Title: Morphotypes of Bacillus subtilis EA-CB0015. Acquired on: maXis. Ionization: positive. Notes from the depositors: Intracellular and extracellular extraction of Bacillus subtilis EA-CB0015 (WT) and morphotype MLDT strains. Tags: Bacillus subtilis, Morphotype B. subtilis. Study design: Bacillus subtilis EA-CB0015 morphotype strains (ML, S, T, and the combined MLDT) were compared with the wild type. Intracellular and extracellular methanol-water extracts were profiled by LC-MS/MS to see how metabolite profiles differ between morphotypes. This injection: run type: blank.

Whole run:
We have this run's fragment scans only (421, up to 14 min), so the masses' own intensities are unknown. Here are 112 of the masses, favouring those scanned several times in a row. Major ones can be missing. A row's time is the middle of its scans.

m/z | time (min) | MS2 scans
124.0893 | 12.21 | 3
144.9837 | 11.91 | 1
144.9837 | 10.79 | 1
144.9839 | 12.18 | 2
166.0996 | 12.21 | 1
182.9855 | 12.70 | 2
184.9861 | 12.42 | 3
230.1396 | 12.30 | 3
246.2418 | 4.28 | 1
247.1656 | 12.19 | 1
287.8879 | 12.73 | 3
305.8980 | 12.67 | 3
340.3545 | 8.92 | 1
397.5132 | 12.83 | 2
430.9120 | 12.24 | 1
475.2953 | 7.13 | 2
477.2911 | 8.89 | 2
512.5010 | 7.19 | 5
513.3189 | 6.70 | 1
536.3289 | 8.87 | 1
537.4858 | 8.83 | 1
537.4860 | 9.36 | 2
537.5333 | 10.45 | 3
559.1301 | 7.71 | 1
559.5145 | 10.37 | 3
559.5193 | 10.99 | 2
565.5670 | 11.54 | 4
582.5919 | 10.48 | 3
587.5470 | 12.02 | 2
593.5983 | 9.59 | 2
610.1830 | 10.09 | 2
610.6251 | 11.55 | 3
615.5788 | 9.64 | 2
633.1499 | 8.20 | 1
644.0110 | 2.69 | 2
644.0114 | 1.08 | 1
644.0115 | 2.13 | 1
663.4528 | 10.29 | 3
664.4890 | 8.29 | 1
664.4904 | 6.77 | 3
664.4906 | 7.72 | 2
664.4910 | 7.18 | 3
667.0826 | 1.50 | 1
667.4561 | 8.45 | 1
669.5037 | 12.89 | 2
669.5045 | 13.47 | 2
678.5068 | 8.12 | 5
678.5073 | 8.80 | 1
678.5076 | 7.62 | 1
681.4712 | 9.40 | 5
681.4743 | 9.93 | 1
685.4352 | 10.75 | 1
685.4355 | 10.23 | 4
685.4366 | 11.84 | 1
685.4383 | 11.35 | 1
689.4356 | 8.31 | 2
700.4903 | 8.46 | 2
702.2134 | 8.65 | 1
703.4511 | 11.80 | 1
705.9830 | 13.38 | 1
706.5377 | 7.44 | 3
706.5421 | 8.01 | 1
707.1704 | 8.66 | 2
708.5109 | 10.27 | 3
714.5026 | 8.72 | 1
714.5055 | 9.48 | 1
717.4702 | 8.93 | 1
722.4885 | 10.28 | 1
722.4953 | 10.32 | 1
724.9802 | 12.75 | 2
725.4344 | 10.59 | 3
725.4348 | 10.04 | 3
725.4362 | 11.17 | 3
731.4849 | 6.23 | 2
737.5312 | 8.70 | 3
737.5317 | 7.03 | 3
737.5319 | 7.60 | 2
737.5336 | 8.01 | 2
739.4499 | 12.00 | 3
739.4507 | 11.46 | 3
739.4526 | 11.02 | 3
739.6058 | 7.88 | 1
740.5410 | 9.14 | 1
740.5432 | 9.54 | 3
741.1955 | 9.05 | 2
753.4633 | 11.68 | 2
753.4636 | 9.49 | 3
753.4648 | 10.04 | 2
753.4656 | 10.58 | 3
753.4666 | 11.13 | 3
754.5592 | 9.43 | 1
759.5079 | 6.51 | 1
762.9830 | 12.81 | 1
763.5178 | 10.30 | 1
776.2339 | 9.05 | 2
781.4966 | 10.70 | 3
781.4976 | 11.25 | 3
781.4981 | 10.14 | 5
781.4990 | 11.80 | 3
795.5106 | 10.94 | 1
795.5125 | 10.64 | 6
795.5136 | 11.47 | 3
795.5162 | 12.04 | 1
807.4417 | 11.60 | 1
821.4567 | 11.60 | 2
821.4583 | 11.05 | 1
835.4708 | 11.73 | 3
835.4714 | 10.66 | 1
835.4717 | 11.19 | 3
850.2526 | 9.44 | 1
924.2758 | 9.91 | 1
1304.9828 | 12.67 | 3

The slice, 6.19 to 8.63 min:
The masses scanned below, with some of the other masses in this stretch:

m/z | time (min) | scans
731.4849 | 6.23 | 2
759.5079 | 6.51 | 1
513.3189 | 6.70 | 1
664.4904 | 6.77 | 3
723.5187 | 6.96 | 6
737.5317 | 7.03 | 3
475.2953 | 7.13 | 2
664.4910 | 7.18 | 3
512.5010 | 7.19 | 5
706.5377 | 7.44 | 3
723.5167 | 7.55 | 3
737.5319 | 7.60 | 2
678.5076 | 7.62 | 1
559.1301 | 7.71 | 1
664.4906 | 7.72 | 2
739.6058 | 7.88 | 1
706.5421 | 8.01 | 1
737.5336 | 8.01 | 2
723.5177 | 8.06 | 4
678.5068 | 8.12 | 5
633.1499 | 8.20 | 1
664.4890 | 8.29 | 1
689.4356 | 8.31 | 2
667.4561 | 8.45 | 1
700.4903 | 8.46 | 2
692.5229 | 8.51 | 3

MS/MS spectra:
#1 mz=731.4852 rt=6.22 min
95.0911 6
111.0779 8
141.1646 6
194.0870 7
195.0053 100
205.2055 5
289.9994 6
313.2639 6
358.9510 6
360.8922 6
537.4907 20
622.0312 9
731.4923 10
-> Likely formula C37H73O10P ([M+Na]+, ion C37H73NaO10P+). (p = 0.77).
Assigned peaks:
  731.4923 = C37H73NaO10P+ (precursor)
  141.1646 = C10H21+
  111.0779 = C5H12NaO+

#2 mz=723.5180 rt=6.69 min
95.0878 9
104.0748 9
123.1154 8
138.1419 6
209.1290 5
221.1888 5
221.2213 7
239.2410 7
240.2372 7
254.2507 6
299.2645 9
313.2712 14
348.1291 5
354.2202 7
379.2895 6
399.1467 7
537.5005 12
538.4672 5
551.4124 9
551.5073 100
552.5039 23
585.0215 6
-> Likely formula C38H75O10P ([M+H]+, ion C38H76O10P+). (p = 0.90).
Assigned peaks:
  551.5073 = C35H67O4+
  221.1888 = C15H25O+
  209.1290 = C9H22O3P+

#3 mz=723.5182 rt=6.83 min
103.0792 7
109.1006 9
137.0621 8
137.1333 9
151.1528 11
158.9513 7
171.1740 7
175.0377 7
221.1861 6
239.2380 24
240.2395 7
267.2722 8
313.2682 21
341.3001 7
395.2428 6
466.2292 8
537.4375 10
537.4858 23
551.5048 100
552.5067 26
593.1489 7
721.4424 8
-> Best ion formula, uncertain: C38H76O10P+. (p = 0.66).
Assigned peaks:
  551.5048 = C35H67O4+
  395.2428 = C22H35O6+
  239.2380 = C16H31O+
  175.0377 = C3H12O6P+
  171.1740 = C11H23O+
  137.1333 = C10H17+
  109.1006 = C8H13+

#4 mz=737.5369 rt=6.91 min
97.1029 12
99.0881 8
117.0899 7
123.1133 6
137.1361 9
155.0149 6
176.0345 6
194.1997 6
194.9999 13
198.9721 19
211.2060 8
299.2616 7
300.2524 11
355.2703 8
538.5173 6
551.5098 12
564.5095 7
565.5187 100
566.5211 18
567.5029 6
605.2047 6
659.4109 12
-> Best ion formula, uncertain: C39H78O10P+.
Assigned peaks:
  567.5029 = C35H67O5+
  565.5187 = C36H69O4+
  551.5098 = C35H67O4+
  299.2616 = C18H35O3+
  211.2060 = C14H27O+
  117.0899 = C6H13O2+

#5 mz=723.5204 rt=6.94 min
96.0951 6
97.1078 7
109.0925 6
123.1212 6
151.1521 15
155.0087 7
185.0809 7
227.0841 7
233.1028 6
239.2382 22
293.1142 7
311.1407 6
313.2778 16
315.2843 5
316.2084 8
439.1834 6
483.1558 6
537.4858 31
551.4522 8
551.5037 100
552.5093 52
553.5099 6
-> Best ion formula, uncertain: C38H76O10P+.
Assigned peaks:
  551.5037 = C35H67O4+
  311.1407 = C16H24O4P+
  293.1142 = C12H22O6P+
  239.2382 = C16H31O+
  233.1028 = C10H17O6+
  185.0809 = C9H13O4+

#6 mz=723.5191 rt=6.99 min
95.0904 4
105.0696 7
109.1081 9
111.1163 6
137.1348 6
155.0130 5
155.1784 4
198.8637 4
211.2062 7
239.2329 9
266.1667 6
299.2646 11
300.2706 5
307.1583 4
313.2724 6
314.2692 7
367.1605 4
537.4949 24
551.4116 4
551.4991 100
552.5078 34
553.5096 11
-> Likely formula C38H75O10P ([M+H]+, ion C38H76O10P+). A better scan would help confirm this. (p = 0.82).
Assigned peaks:
  551.4116 = C29H60O7P+
  313.2724 = C19H37O3+
  211.2062 = C14H27O+
  155.1784 = C11H23+
  111.1163 = C8H15+
  105.0696 = C8H9+

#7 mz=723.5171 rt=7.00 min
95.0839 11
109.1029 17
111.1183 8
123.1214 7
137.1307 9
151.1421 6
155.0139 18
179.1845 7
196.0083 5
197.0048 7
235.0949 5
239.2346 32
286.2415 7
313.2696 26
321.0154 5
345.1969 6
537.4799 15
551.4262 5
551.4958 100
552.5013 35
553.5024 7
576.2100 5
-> Best ion formula, uncertain: C38H76O10P+.
Assigned peaks:
  111.1183 = C8H15+
  109.1029 = C8H13+

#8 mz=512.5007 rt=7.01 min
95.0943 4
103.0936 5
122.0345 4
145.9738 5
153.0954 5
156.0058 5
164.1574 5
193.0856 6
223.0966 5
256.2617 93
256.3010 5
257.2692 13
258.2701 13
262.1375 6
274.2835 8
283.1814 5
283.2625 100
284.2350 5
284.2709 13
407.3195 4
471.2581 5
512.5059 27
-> Best ion formula, uncertain: C32H66NO3+. A better scan would help confirm this.

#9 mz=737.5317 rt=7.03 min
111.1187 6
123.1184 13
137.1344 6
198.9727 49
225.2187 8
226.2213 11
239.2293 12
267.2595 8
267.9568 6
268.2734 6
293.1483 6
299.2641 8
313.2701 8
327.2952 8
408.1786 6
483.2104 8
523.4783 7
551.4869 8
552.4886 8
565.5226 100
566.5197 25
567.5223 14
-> Best ion formula, uncertain: C39H78O10P+.
Assigned peaks:
  565.5226 = C36H69O4+
  551.4869 = C38H63O2+
  523.4783 = C33H63O4+
  123.1184 = C9H15+

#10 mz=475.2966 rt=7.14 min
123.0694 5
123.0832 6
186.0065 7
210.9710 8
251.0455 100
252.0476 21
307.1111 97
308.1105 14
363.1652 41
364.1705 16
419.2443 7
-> Likely formula C28H43O4P ([M+H]+, ion C28H44O4P+). (p = 0.88).
Assigned peaks:
  307.1111 = C16H20O4P+
  251.0455 = C12H12O4P+

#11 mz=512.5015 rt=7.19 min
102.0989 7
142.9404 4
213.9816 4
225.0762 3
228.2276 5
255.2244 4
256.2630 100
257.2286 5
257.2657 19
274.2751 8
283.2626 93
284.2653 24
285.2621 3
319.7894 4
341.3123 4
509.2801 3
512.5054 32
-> The ion is C32H66NO3+. A better scan would help confirm this. (p = 0.92).
Assigned peaks:
  512.5054 = C32H66NO3+ (precursor)
  283.2626 = C18H35O2+
  274.2751 = C16H36NO2+
  257.2286 = C19H29+
  256.2630 = C16H34NO+

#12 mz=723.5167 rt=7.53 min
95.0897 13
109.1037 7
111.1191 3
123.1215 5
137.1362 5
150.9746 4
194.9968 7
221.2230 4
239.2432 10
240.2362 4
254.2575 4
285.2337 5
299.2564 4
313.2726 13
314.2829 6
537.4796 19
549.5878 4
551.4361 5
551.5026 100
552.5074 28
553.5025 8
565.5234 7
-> Best ion formula, uncertain: C38H76O10P+.
Assigned peaks:
  565.5234 = C36H69O4+
  551.5026 = C35H67O4+
  313.2726 = C19H37O3+
  299.2564 = C18H35O3+

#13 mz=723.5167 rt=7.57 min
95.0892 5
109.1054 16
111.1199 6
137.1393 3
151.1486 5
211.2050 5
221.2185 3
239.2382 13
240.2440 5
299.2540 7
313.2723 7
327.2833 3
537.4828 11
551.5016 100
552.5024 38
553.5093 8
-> Best ion formula, uncertain: C38H76O10P+.
Assigned peaks:
  313.2723 = C19H37O3+
  239.2382 = C16H31O+
  211.2050 = C14H27O+
  151.1486 = C11H19+

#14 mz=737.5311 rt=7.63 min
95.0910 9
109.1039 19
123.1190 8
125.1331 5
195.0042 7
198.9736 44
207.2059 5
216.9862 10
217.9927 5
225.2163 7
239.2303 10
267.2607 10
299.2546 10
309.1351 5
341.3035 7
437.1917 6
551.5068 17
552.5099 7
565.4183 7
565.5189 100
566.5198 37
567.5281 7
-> Likely formula C39H77O10P ([M+H]+, ion C39H78O10P+). (p = 0.80).
Assigned peaks:
  565.5189 = C36H69O4+
  551.5068 = C35H67O4+
  341.3035 = C21H41O3+
  309.1351 = C16H21O6+
  195.0042 = C5H8O6P+
  125.1331 = C9H17+

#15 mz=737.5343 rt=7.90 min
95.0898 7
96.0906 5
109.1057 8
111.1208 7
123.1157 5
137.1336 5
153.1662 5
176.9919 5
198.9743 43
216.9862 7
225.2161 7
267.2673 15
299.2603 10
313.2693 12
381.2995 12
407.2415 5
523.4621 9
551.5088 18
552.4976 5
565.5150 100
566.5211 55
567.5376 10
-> Likely formula C39H77O10P ([M+H]+, ion C39H78O10P+). (p = 0.74).
Assigned peaks:
  567.5376 = C36H71O4+
  551.5088 = C35H67O4+
  381.2995 = C23H41O4+
  299.2603 = C18H35O3+
  267.2673 = C18H35O+
  137.1336 = C10H17+

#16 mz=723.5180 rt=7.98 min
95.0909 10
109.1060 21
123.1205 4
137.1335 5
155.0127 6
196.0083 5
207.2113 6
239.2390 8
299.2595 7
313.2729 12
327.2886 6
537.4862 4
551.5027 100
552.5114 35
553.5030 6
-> Best ion formula, uncertain: C38H76O10P+.
Assigned peaks:
  551.5027 = C35H67O4+
  537.4862 = C34H65O4+
  327.2886 = C20H39O3+
  313.2729 = C19H37O3+
  299.2595 = C18H35O3+
  239.2390 = C16H31O+
  207.2113 = C15H27+
  137.1335 = C10H17+

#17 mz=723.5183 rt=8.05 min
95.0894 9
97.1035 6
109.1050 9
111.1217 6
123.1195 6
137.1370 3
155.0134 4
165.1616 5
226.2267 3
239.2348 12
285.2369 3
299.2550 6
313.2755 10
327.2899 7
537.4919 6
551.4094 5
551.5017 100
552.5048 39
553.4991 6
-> Best ion formula, uncertain: C38H76O10P+.
Assigned peaks:
  551.4094 = C29H60O7P+
  537.4919 = C34H65O4+
  327.2899 = C20H39O3+
  313.2755 = C19H37O3+

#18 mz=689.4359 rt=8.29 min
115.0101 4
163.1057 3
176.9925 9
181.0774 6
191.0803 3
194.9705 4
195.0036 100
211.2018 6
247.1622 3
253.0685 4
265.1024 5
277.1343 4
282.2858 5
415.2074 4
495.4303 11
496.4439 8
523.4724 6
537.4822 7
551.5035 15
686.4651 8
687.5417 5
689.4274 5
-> Likely formula C34H67O10P ([M+Na]+, ion C34H67NaO10P+). (p = 0.90). Likely class: Glycerophospholipids.
Assigned peaks:
  195.0036 = C3H9NaO6P+
  194.9705 = C4H4O7P+
  176.9925 = C3H7NaO5P+

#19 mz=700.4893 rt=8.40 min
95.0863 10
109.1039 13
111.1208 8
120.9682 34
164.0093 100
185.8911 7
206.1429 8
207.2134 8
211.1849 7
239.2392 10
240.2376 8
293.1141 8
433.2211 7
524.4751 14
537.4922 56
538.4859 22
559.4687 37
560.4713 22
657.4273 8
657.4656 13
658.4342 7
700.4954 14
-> Probably PE 31:0, C36H72NO8P, as [M+Na]+. (p = 0.74).
Assigned peaks:
  700.4954 = C36H72NNaO8P+ (precursor)
  559.4687 = C34H64NaO4+
  537.4922 = C34H65O4+
  239.2392 = C16H31O+
  164.0093 = C2H8NNaO4P+
  120.9682 = C2H2O4P+
  95.0863 = C7H11+

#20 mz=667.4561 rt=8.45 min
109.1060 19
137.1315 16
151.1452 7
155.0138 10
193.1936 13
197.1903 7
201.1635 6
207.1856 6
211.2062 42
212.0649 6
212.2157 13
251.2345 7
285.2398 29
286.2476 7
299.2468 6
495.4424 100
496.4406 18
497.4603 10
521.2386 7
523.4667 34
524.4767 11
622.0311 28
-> Best ion formula, uncertain: C34H68O10P+.
Assigned peaks:
  497.4603 = C31H61O4+
  495.4424 = C31H59O4+
  211.2062 = C14H27O+
  201.1635 = C15H21+
  197.1903 = C13H25O+
  137.1315 = C10H17+

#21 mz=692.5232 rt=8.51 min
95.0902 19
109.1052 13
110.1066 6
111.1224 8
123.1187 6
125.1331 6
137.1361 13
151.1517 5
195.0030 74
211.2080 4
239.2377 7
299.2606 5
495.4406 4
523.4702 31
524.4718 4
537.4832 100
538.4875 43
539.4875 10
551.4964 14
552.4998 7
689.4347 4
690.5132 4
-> Tentatively the lipid PE 32:0 (C37H74NO8P, [M+H]+). (p = 0.52).
Assigned peaks:
  552.4998 = C34H66NO4+
  523.4702 = C33H63O4+
  495.4406 = C31H59O4+
  299.2606 = C18H35O3+
  239.2377 = C16H31O+
  211.2080 = C14H27O+
  125.1331 = C9H17+

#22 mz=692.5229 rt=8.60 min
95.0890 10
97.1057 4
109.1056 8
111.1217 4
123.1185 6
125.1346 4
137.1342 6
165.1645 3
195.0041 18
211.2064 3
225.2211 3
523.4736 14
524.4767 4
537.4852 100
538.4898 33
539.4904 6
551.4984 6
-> Best ion formula, uncertain: C37H75NO8P+. (p = 0.54).
Assigned peaks:
  523.4736 = C33H63O4+
  195.0041 = C5H8O6P+
  137.1342 = C10H17+
  123.1185 = C9H15+

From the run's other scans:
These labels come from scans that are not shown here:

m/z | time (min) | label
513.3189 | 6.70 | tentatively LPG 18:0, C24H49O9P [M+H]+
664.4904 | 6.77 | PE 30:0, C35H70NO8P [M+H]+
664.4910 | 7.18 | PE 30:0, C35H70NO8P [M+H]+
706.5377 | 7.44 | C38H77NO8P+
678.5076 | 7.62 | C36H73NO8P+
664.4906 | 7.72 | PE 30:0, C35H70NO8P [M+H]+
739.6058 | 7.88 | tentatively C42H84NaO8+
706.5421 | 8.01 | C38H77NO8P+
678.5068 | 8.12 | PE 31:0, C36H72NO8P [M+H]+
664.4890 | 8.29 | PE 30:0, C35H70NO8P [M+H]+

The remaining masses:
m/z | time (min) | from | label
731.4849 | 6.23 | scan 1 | probably C37H73O10P [M+Na]+
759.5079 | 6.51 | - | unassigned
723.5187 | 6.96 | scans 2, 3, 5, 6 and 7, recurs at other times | probably C38H75O10P [M+H]+ (perhaps background, or a peak's tail)
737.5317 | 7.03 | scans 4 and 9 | tentatively C39H78O10P+
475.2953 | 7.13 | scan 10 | probably C28H43O4P [M+H]+
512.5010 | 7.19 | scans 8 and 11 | tentatively C32H66NO3+
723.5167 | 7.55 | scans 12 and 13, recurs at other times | tentatively C38H76O10P+ (perhaps background, or a peak's tail)
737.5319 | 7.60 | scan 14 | probably C39H77O10P [M+H]+
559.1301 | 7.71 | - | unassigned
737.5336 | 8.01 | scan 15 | probably C39H77O10P [M+H]+
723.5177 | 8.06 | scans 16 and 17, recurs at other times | tentatively C38H76O10P+ (perhaps background, or a peak's tail)
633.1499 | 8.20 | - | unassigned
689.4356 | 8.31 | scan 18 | probably C34H67O10P [M+Na]+
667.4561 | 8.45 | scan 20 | tentatively C34H68O10P+
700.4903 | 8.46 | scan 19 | likely PE 31:0, C36H72NO8P [M+Na]+
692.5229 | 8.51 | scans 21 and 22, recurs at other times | tentatively PE 32:0, C37H74NO8P [M+H]+ (perhaps background, or a peak's tail)